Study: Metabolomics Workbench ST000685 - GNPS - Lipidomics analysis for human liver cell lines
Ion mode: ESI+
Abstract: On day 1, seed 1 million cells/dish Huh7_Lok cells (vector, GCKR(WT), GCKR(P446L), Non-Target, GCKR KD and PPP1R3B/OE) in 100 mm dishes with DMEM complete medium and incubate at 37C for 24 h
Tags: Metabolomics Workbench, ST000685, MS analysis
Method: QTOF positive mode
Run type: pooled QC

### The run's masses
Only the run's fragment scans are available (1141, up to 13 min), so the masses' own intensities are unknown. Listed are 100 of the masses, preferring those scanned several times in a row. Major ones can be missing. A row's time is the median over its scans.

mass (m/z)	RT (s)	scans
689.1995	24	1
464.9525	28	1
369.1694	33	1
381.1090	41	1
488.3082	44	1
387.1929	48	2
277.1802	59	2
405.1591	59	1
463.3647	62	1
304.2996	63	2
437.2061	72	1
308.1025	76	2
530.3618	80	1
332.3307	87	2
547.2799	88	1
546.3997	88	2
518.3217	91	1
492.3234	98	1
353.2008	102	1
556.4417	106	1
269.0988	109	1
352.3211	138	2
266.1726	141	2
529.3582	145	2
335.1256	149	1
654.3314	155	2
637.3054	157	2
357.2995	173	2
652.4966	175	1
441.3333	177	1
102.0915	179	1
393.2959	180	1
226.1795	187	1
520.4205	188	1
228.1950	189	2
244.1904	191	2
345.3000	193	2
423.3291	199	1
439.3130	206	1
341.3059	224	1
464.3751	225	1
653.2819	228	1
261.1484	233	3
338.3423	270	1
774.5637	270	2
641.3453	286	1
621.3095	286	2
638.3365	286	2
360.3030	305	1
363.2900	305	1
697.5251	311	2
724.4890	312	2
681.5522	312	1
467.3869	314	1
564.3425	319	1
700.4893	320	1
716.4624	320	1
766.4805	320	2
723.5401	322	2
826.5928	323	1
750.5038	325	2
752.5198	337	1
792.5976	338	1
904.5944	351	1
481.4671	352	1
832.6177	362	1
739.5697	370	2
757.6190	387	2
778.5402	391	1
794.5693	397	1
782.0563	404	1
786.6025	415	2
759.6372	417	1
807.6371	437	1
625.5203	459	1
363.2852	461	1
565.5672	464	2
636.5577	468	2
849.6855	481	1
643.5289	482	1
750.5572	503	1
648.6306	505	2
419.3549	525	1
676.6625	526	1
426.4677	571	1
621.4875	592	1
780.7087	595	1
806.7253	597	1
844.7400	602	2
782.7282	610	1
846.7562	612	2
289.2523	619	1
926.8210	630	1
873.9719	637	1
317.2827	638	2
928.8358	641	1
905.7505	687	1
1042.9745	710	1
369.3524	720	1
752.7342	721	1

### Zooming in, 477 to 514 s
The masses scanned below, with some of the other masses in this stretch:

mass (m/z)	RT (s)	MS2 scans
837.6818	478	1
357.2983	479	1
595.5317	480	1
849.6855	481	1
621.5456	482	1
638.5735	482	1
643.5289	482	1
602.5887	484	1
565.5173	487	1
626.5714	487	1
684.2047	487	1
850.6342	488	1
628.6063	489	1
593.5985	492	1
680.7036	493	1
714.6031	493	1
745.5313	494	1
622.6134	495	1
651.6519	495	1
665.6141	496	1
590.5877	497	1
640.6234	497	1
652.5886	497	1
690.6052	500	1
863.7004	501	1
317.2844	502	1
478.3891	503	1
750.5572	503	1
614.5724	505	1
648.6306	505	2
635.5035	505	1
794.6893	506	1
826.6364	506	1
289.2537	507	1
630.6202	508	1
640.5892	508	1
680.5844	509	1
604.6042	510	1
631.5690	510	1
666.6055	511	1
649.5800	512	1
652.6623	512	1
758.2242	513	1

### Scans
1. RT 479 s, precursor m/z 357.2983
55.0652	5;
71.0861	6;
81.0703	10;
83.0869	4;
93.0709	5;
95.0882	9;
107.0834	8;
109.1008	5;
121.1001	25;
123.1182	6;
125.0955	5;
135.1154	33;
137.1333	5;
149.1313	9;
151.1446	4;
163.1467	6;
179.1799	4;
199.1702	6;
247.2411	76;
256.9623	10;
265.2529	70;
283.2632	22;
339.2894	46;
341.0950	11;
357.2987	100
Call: Lipid MG 18:1 (C21H40O4, [M+H]+); chains and positions are not fixed.
Fragment ions: 71.0861 C5H11+ | 81.0703 C6H9+ | 83.0869 C6H11+ | 93.0709 C7H9+ | 109.1008 C8H13+ | 121.1001 C9H13+ | 125.0955 C8H13O+ | 135.1154 C10H15+ | 137.1333 C10H17+ | 149.1313 C11H17+ | 163.1467 C12H19+ | 179.1799 C13H23+ | 199.1702 C12H23O2+ | 247.2411 C18H31+ | 265.2529 C18H33O+ | 283.2632 C18H35O2+ | 339.2894 C21H39O3+ | 357.2987 C21H41O4+ precursor

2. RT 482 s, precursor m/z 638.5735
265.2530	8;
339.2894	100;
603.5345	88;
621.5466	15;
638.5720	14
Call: [M+NH4]+ of DG 18:1_18:1, C39H72O5 (rule-based lipid annotation). Chain lengths come from the fragments; sn-positions and double-bond positions are open.
Fragment ions: 265.2530 C18H33O+ | 339.2894 C21H39O3+ | 603.5345 C39H71O4+ | 621.5466 C39H73O5+ | 638.5720 C39H76NO5+ precursor

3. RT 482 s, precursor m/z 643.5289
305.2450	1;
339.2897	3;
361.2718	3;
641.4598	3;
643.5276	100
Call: Elutes with scan 2, and together they fit one molecule, C39H72O5, as [M+NH4]+ there and [M+Na]+ here. So this ion is probably C39H72NaO5+.

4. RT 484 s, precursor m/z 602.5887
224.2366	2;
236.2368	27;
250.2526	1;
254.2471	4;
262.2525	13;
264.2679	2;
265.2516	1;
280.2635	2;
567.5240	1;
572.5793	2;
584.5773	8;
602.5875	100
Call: The ion is C40H76NO2+.
Fragment ions: 224.2366 C15H30N+ | 236.2368 C16H30N+ | 250.2526 C17H32N+ | 254.2471 C16H32NO+ | 262.2525 C18H32N+ | 264.2679 C18H34N+ | 265.2516 C18H33O+ | 280.2635 C18H34NO+ | 572.5793 C39H74NO+ | 584.5773 C40H74NO+ | 602.5875 C40H76NO2+ precursor

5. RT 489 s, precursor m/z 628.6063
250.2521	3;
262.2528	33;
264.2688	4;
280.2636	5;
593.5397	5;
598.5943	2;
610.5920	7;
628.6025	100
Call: The ion is C42H78NO2+.
Fragment ions: 250.2521 C17H32N+ | 262.2528 C18H32N+ | 264.2688 C18H34N+ | 280.2636 C18H34NO+ | 598.5943 C41H76NO+ | 610.5920 C42H76NO+ | 628.6025 C42H78NO2+ precursor

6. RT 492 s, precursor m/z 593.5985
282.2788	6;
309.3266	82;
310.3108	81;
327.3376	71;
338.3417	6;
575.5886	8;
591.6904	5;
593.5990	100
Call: The ion is C38H77N2O2+.
Fragment ions: 282.2788 C18H36NO+ | 309.3266 C20H41N2+ | 310.3108 C20H40NO+ | 327.3376 C20H43N2O+ | 338.3417 C22H44NO+ | 575.5886 C38H75N2O+ | 593.5990 C38H77N2O2+ precursor

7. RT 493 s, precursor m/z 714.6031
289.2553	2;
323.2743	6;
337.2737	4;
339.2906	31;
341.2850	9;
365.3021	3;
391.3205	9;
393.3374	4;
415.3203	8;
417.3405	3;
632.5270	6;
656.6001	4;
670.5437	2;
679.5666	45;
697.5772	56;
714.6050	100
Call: Level 3: DG 42:6 | C45H76O5 | [M+NH4]+. Sum composition; the individual chains are not resolved.
Fragment ions: 323.2743 C24H35+ | 337.2737 C21H37O3+ | 339.2906 C21H39O3+ | 341.2850 C24H37O+ | 365.3021 C23H41O3+ | 391.3205 C25H43O3+ | 393.3374 C25H45O3+ | 415.3203 C27H43O3+ | 632.5270 C39H70NO5+ | 656.6001 C43H78NO3+ | 670.5437 C42H72NO5+ | 679.5666 C45H75O4+ | 697.5772 C45H77O5+ | 714.6050 C45H80NO5+ precursor

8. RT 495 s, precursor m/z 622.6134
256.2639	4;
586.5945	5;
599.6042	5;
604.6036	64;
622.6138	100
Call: The ion is C40H80NO3+.
Fragment ions: 256.2639 C16H34NO+ | 586.5945 C40H76NO+ | 604.6036 C40H78NO2+ | 622.6138 C40H80NO3+ precursor

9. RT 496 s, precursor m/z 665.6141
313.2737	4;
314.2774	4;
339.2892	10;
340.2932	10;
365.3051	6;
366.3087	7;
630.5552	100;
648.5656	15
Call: Tentative formulas, best first: C42H81O5+ 0.09.

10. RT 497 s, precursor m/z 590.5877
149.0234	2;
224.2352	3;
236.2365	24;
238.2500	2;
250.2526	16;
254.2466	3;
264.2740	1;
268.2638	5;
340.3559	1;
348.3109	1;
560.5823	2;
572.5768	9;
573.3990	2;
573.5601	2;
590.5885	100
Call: The ion is C39H76NO2+.
Fragment ions: 224.2352 C15H30N+ | 236.2365 C16H30N+ | 250.2526 C17H32N+ | 254.2466 C16H32NO+ | 268.2638 C17H34NO+ | 340.3559 C22H46NO+ | 572.5768 C39H74NO+ | 573.5601 C39H73O2+ | 590.5885 C39H76NO2+ precursor

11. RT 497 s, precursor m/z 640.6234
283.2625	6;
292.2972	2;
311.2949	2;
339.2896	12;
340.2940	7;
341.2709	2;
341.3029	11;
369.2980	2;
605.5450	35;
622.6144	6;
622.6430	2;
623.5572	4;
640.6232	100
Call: The ion is C40H82NO4+.
Fragment ions: 283.2625 C18H35O2+ | 292.2972 C20H38N+ | 311.2949 C20H39O2+ | 339.2896 C21H39O3+ | 341.3029 C21H41O3+ | 622.6144 C40H80NO3+ | 640.6232 C40H82NO4+ precursor

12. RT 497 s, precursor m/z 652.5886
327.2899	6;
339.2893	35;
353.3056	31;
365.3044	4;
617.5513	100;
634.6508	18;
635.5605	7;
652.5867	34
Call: DG 18:1_19:1, C40H74O5, [M+NH4]+; diacylglycerol by its class-specific fragments. Chain lengths come from the fragments; sn-positions and double-bond positions are open.
Fragment ions: 327.2899 C20H39O3+ | 339.2893 C21H39O3+ | 353.3056 C22H41O3+ | 365.3044 C23H41O3+ | 617.5513 C40H73O4+ | 635.5605 C40H75O5+ | 652.5867 C40H78NO5+ precursor

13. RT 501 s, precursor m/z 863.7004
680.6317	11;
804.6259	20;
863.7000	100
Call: A weak lead: SM 44:2;O2, C49H97N2O6P, [M+Na]+.
Fragment ions: 804.6259 C46H88NNaO6P+ | 863.7000 C49H97N2NaO6P+ precursor

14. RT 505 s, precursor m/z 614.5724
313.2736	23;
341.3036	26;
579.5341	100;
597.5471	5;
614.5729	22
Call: DG 16:0_18:0, C37H72O5, [M+NH4]+; diacylglycerol by its class-specific fragments.
Fragment ions: 313.2736 C19H37O3+ | 341.3036 C21H41O3+ | 579.5341 C37H71O4+ | 597.5471 C37H73O5+ | 614.5729 C37H76NO5+ precursor

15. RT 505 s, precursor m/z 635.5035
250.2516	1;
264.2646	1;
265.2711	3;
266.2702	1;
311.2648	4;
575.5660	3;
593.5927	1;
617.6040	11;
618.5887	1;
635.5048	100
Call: Comes out with scan 14, and together they fit one molecule, C37H72O5, as [M+NH4]+ there and [M+K]+ here. The ion is then C37H72KO5+.

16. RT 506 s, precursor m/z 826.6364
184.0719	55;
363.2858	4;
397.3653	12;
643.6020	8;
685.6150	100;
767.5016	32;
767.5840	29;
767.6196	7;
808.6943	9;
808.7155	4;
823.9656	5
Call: The ion is C47H89NO8P+. Likely class: Glycerophospholipids.
Fragment ions: 184.0719 C5H15NO4P+ | 397.3653 C25H49O3+ | 643.6020 C43H79O3+ | 685.6150 C45H81O4+

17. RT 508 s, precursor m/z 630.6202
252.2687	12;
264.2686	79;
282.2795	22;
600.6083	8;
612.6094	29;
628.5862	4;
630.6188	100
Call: The ion is C42H80NO2+. Likely class: Sphingolipids.
Fragment ions: 252.2687 C17H34N+ | 264.2686 C18H34N+ | 282.2795 C18H36NO+ | 600.6083 C41H78NO+ | 612.6094 C42H78NO+ | 630.6188 C42H80NO2+ precursor

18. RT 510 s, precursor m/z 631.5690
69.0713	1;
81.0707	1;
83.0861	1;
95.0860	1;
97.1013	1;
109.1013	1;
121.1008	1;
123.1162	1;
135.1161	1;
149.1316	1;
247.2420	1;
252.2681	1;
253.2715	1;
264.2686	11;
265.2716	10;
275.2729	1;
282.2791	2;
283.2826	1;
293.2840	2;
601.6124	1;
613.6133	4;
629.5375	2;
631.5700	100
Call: Low-mass fragments fit 109.1013 C8H13+, 97.1013 C7H13+, 95.0860 C7H11+, 83.0861 C6H11+, 81.0707 C6H9+, 69.0713 C5H9+.

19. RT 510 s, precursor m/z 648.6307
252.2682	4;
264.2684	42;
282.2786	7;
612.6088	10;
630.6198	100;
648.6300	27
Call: Lipid: Cer 18:1;O2/24:1 (C42H81NO3, [M+H]+). Double-bond positions are not determined.
Fragment ions: 252.2682 C17H34N+ | 264.2684 C18H34N+ | 282.2786 C18H36NO+ | 612.6088 C42H78NO+ | 630.6198 C42H80NO2+ | 648.6300 C42H82NO3+ precursor

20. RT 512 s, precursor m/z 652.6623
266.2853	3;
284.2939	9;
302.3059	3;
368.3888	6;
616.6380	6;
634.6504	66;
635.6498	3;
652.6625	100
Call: Ion C42H86NO3+, likely [M+H]+ of C42H85NO3; structure open.
Fragment ions: 266.2853 C18H36N+ | 284.2939 C18H38NO+ | 302.3059 C18H40NO2+ | 368.3888 C24H50NO+ | 616.6380 C42H82NO+ | 634.6504 C42H84NO2+ | 652.6625 C42H86NO3+ precursor

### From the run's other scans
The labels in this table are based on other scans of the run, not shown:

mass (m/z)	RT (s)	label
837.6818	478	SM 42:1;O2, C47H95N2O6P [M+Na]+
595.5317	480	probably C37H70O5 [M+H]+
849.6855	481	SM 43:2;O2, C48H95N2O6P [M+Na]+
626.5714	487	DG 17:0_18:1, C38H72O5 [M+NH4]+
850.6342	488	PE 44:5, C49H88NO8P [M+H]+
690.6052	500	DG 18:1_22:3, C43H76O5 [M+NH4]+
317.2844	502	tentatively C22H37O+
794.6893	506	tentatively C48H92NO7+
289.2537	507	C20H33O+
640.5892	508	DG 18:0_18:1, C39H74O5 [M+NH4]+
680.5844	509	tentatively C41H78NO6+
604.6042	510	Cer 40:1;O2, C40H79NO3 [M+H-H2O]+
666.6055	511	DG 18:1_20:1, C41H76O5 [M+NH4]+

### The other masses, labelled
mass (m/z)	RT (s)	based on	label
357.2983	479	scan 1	MG 18:1, C21H40O4 [M+H]+
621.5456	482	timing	probably [M+H]+ of the molecule that gives 638.5735 (DG 18:1_18:1)
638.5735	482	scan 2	DG 18:1_18:1, C39H72O5 [M+NH4]+
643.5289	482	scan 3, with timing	probably [M+Na]+ of the molecule that gives 638.5735 (DG 18:1_18:1)
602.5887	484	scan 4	C40H76NO2+
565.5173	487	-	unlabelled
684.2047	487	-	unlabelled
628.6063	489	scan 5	C42H78NO2+
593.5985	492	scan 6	C38H77N2O2+
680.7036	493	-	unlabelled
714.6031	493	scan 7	DG 42:6, C45H76O5 [M+NH4]+
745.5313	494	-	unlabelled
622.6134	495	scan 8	C40H80NO3+
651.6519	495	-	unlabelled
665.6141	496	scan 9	unlabelled
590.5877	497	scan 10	C39H76NO2+
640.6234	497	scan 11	C40H82NO4+
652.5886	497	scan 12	DG 18:1_19:1, C40H74O5 [M+NH4]+
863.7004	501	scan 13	tentatively SM 44:2;O2, C49H97N2O6P [M+Na]+
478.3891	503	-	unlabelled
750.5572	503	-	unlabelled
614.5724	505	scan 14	DG 16:0_18:0, C37H72O5 [M+NH4]+
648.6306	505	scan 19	Cer 18:1;O2/24:1, C42H81NO3 [M+H]+
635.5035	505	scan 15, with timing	probably [M+K]+ of the molecule that gives 614.5724 (DG 16:0_18:0)
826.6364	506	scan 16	C47H89NO8P+
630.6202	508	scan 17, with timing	probably [M+H-H2O]+ of the molecule that gives 648.6306 (Cer 18:1;O2/24:1)
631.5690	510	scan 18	unlabelled
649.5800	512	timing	probably [M+H]+ of the molecule that gives 666.6055 (DG 18:1_20:1)
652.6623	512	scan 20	probably C42H85NO3 [M+H]+
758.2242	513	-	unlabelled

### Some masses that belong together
- At 482 s, 3 masses probably come from one molecule, DG 18:1_18:1 (C39H72O5): 638.5735 [M+NH4]+, 621.5456 [M+H]+ and 643.5289 [M+Na]+.
- At 505 s, 2 masses probably come from one molecule, DG 16:0_18:0 (C37H72O5): 614.5724 [M+NH4]+ and 635.5035 [M+K]+.
- At 505 s, 2 masses probably come from one molecule, Cer 18:1;O2/24:1 (C42H81NO3): 648.6306 [M+H]+ and 630.6202 [M+H-H2O]+.
- At 511 s, 2 masses probably come from one molecule, DG 18:1_20:1 (C41H76O5): 666.6055 [M+NH4]+ and 649.5800 [M+H]+.